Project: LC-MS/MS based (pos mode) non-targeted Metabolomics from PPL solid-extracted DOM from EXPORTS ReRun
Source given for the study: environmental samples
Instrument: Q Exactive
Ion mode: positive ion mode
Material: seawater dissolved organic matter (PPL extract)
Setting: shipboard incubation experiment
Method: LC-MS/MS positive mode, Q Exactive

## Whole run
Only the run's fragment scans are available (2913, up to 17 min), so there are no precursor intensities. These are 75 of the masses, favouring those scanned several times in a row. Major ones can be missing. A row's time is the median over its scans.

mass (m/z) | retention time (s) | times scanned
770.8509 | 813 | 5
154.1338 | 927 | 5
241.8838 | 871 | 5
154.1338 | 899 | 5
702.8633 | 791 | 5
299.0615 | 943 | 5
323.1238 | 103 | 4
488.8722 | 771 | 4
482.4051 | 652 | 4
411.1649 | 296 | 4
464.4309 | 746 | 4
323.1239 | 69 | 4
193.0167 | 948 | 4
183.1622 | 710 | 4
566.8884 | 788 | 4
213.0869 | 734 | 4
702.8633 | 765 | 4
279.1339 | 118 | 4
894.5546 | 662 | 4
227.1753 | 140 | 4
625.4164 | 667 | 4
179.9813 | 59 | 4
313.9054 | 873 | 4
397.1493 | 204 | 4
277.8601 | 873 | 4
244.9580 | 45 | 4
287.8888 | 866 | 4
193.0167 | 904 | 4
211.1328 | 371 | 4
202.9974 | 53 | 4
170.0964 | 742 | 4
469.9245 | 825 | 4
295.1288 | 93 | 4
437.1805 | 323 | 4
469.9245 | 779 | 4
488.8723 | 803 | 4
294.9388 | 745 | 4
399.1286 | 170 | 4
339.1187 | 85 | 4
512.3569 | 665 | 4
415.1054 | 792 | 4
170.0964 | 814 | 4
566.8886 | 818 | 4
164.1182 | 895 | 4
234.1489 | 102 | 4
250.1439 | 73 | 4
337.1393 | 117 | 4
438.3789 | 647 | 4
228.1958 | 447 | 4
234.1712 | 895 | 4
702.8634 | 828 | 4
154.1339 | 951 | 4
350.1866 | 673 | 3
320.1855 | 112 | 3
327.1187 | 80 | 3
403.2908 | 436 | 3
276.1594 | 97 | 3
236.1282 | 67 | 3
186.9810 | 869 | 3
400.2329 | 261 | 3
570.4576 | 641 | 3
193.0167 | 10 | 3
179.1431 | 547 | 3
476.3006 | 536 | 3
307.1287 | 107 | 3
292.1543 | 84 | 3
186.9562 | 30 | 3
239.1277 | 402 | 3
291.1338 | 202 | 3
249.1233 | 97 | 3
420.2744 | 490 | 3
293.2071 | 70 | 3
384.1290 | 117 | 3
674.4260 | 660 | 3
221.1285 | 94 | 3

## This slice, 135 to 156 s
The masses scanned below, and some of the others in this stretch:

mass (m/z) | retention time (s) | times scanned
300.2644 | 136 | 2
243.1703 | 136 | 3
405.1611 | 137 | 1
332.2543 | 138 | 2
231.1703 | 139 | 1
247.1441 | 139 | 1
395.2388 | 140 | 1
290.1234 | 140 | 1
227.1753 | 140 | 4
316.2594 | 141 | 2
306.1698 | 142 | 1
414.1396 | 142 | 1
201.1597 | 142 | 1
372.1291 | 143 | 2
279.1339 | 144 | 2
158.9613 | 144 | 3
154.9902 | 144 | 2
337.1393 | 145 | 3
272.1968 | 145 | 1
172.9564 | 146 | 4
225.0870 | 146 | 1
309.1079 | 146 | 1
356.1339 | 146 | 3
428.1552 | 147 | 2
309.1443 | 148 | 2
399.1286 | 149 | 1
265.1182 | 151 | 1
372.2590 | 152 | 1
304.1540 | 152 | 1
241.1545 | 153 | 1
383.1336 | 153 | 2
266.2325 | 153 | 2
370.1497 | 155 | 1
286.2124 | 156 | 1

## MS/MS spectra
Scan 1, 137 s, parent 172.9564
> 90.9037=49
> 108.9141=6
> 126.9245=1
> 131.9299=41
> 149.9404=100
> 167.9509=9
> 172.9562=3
Reads as inorganic or metal-containing ion. (p = 0.80)

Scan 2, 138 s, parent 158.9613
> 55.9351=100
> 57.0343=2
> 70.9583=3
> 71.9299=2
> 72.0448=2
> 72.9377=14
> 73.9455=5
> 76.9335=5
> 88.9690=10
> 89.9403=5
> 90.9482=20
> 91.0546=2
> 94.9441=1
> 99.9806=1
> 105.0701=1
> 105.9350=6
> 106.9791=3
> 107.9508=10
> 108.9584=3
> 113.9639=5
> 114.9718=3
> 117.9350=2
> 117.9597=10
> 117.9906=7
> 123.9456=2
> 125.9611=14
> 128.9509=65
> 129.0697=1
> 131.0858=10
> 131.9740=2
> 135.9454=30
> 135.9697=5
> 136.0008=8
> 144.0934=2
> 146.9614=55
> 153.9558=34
Reads as salt cluster ion. (p = 0.80)

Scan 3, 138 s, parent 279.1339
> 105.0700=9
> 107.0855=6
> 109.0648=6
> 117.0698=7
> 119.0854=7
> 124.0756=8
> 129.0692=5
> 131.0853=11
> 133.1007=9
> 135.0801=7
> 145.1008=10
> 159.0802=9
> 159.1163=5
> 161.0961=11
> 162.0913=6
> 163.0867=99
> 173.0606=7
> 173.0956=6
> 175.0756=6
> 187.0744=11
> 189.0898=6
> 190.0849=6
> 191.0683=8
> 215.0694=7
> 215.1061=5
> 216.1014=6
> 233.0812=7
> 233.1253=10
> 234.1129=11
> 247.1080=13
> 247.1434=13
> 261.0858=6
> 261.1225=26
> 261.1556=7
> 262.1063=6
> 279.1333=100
Ion formula probably C14H19N2O4+. (p = 0.76).
Peaks:
105.0700 = C8H9+ loss of C6H10N2O4
107.0855 = C8H11+ loss of C6H8N2O4
109.0648 = C7H9O+ loss of C7H10N2O3
117.0698 = C9H9+ loss of C5H10N2O4
119.0854 = C9H11+ loss of C5H8N2O4
124.0756 = C7H10NO+ loss of C7H9NO3
131.0853 = C10H11+ loss of C4H8N2O4
133.1007 = C10H13+ loss of C4H6N2O4
135.0801 = C9H11O+ loss of C5H8N2O3
145.1008 = C11H13+ loss of C3H6N2O4
159.0802 = C11H11O+ loss of C3H8N2O3
159.1163 = C12H15+ loss of C2H4N2O4
161.0961 = C11H13O+ loss of C3H6N2O3
162.0913 = C10H12NO+ loss of C4H7NO3
163.0867 = C9H11N2O+ loss of C5H8O3
173.0606 = C11H9O2+ loss of C3H10N2O2
173.0956 = C12H13O+ loss of C2H6N2O3
175.0756 = C11H11O2+ loss of C3H8N2O2
233.0812 = C13H13O4+ loss of CH6N2
234.1129 = C13H16NO3+ loss of CH3NO
247.1080 = C13H15N2O3+ loss of CH4O
279.1333 = C14H19N2O4+ (precursor)

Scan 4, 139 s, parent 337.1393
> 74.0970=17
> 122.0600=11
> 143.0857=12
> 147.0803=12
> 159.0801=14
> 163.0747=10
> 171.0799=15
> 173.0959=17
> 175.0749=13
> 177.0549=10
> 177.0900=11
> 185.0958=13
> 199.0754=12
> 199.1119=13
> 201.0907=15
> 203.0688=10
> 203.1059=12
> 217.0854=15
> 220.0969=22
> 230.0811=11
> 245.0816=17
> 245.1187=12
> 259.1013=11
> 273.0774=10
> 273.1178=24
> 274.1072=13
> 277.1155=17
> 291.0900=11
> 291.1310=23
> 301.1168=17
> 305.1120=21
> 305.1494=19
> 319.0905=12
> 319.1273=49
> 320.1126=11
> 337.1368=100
Losses from the precursor: NH3 to 320.1126. Low-mass fragments fit 143.0857 C11H11+, 122.0600 C7H8NO+, 74.0970 C4H12N+. Formula: undetermined. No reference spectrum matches.

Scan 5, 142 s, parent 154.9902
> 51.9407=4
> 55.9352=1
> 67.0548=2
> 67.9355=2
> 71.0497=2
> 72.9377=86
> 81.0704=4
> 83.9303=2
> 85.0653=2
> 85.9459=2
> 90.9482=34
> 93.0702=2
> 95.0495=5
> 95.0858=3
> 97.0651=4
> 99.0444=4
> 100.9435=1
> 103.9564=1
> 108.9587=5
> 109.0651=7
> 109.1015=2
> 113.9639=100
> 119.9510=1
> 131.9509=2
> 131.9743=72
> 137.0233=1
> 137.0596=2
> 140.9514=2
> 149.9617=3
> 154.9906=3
Reads as inorganic or metal-containing ion. (p = 0.80)

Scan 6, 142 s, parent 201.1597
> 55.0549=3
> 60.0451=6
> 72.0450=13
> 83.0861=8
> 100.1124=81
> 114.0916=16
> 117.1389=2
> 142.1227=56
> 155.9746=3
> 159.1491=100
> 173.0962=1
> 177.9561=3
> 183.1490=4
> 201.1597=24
[M+H]+, C10H20N2O2, CC(=O)NCCCCCCNC(C)=O, N,n'-diacetyl-1,6-diaminohexane [level 2]. Belongs to Organic acids and derivatives / Carboxylic acids and derivatives.
Peaks:
55.0549 = C4H7+ loss of C6H14N2O2
60.0451 = C2H6NO+ loss of C8H15NO
72.0450 = C3H6NO+ loss of C7H15NO
83.0861 = C6H11+ loss of C4H10N2O2
100.1124 = C6H14N+ loss of C4H7NO2
117.1389 = C6H17N2+ loss of C4H4O2
142.1227 = C8H16NO+ (*CCCCCCNC(C)=O)
159.1491 = C8H19N2O+ loss of C2H2O
183.1490 = C10H19N2O+ loss of H2O
201.1597 = C10H21N2O2+ (precursor)

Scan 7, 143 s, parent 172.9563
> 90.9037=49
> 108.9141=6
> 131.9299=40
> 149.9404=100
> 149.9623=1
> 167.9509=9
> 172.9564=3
Reads as inorganic or metal-containing ion. (p = 0.80)

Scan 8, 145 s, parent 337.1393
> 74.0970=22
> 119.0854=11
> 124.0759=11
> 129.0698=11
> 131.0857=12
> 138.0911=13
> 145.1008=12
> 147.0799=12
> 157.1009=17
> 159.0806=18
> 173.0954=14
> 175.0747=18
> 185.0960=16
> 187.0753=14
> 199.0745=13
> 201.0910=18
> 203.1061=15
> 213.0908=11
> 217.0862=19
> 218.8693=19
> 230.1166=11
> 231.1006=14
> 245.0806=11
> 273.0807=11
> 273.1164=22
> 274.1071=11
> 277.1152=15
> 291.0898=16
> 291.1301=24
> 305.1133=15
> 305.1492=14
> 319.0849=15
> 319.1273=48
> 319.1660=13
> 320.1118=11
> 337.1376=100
Losses from the precursor: CH4O to 305.1133. Low-mass fragments fit 159.0806 C11H11O+, 131.0857 C10H11+, 129.0698 C10H9+, 124.0759 C7H10NO+, 119.0854 C9H11+, 74.0970 C4H12N+. Formula: undetermined. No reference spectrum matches.

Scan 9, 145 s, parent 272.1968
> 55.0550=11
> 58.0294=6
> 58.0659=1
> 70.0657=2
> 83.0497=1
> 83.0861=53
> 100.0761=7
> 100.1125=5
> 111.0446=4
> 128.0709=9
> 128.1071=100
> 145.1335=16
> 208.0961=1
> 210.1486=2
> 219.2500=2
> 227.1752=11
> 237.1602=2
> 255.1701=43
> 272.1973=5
Ion formula C13H26N3O3+; adduct and structure open. (p = 0.96). Likely class: Carboxylic acids and derivatives.
Peaks:
55.0550 = C4H7+
58.0294 = C2H4NO+
83.0861 = C6H11+ loss of C7H15N3O3
100.0761 = C5H10NO+ loss of C8H16N2O2
100.1125 = C6H14N+ loss of C7H12N2O3
111.0446 = C6H7O2+ loss of C7H19N3O
128.0709 = C6H10NO2+ loss of C7H16N2O
128.1071 = C7H14NO+ loss of C6H12N2O2
145.1335 = C7H17N2O+ loss of C6H9NO2
227.1752 = C12H23N2O2+ loss of CH3NO
255.1701 = C13H23N2O3+ loss of NH3
272.1973 = C13H26N3O3+ (precursor)

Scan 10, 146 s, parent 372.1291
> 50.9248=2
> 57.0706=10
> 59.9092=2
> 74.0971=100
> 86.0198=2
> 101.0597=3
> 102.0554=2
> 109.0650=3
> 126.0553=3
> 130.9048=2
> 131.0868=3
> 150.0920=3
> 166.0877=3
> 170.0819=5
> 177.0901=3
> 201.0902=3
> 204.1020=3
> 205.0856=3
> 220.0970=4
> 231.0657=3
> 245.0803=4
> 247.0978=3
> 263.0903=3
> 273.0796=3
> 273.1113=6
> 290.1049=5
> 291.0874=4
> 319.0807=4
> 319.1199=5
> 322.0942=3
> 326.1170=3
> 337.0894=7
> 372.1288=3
Ion formula C16H22NO9+; adduct and structure open. A better scan would help confirm this. (p = 0.93).
Peaks:
57.0706 = C4H9+
74.0971 = C4H12N+
170.0819 = C8H12NO3+
291.0874 = C15H15O6+
372.1288 = C16H22NO9+ (precursor)

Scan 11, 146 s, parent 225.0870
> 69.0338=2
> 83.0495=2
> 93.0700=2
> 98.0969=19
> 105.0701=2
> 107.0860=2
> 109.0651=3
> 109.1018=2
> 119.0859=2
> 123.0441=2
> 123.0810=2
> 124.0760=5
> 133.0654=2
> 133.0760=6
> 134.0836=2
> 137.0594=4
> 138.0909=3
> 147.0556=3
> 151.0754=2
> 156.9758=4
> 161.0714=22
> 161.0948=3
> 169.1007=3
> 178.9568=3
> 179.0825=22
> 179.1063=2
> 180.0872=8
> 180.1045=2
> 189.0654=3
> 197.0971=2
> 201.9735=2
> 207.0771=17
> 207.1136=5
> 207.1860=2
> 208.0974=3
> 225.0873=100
Ion formula C10H13N2O4+; adduct and structure open. (p = 0.99).
Peaks:
69.0338 = C4H5O+ loss of C6H8N2O3
83.0495 = C5H7O+ loss of C5H6N2O3
93.0700 = C7H9+ loss of C3H4N2O4
105.0701 = C8H9+ loss of C2H4N2O4
107.0860 = C8H11+ loss of C2H2N2O4
109.0651 = C7H9O+ loss of C3H4N2O3
109.1018 = C8H13+ loss of C2N2O4
119.0859 = C9H11+ loss of CH2N2O4
123.0441 = C7H7O2+ loss of C3H6N2O2
123.0810 = C8H11O+ loss of C2H2N2O3
124.0760 = C7H10NO+ loss of C3H3NO3
133.0654 = C9H9O+ loss of CH4N2O3
133.0760 = C8H9N2+ loss of C2H4O4
137.0594 = C8H9O2+ loss of C2H4N2O2
138.0909 = C8H12NO+ loss of C2HNO3
147.0556 = C8H7N2O+ loss of C2H6O3
151.0754 = C9H11O2+ loss of CH2N2O2
161.0714 = C9H9N2O+ loss of CH2O2 + H2O
179.0825 = C9H11N2O2+ loss of CH2O2
189.0654 = C10H9N2O2+ loss of 2 H2O
207.0771 = C10H11N2O3+ loss of H2O
225.0873 = C10H13N2O4+ (precursor)
Structure candidates for C10H12N2O4 [M+H]+, most likely first:
3-[5-(2-carboxyethyl)pyrazin-2-yl]propanoic acid, O=C(O)CCc1cnc(CCC(=O)O)cn1 0.20
something else 0.80

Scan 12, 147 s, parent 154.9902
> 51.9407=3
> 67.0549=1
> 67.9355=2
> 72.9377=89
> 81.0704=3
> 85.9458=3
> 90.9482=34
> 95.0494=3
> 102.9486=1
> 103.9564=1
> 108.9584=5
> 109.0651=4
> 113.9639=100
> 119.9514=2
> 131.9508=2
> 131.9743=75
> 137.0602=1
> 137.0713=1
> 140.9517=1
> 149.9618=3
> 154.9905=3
Reads as inorganic or metal-containing ion. (p = 0.80)

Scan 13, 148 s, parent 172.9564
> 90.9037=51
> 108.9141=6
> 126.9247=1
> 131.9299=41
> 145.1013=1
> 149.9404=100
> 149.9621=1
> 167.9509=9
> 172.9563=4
Reads as inorganic or metal-containing ion. (p = 0.80)

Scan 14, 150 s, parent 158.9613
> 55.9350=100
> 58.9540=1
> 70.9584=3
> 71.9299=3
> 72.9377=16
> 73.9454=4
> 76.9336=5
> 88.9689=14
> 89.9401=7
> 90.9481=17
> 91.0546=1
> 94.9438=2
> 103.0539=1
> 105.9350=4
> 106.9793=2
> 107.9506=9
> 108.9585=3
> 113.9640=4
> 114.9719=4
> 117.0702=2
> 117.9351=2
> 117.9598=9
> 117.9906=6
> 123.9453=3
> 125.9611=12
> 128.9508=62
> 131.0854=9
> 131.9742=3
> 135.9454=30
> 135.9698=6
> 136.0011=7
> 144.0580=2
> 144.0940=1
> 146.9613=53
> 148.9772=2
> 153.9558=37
Reads as salt cluster ion. (p = 0.80)

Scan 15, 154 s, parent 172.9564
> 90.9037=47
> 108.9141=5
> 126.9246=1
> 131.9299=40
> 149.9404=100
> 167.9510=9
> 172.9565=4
Reads as inorganic or metal-containing ion. (p = 0.80)

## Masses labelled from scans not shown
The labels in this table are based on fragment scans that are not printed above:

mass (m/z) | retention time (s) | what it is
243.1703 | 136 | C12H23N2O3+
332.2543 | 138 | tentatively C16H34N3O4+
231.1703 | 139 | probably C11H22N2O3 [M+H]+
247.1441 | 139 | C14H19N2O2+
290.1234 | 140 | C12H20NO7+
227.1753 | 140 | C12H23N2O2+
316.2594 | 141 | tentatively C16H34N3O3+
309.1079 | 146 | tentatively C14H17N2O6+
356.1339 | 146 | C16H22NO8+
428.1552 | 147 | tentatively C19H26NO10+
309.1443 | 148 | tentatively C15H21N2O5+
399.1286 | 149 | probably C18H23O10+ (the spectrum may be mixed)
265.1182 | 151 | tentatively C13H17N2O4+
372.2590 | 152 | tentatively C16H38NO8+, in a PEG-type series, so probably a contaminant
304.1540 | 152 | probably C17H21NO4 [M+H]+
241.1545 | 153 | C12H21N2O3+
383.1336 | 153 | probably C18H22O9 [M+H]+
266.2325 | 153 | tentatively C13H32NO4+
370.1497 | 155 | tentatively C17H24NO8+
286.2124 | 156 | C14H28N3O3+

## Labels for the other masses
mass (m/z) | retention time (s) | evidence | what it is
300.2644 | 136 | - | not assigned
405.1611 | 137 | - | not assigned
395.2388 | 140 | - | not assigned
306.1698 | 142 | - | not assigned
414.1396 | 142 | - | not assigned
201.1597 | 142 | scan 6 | putatively N,n'-diacetyl-1,6-diaminohexane, C10H20N2O2 [M+H]+
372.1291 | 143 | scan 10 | probably C16H22NO9+
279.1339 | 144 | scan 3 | tentatively C14H19N2O4+
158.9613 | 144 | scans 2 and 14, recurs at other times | probably a salt cluster ion (perhaps background, or a peak's tail)
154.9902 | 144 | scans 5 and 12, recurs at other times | probably an inorganic or metal-containing ion (perhaps background, or a peak's tail)
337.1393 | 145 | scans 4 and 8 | not assigned
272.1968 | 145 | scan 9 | C13H26N3O3+
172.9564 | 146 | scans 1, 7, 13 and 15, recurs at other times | probably an inorganic or metal-containing ion (perhaps background, or a peak's tail)
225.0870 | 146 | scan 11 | C10H13N2O4+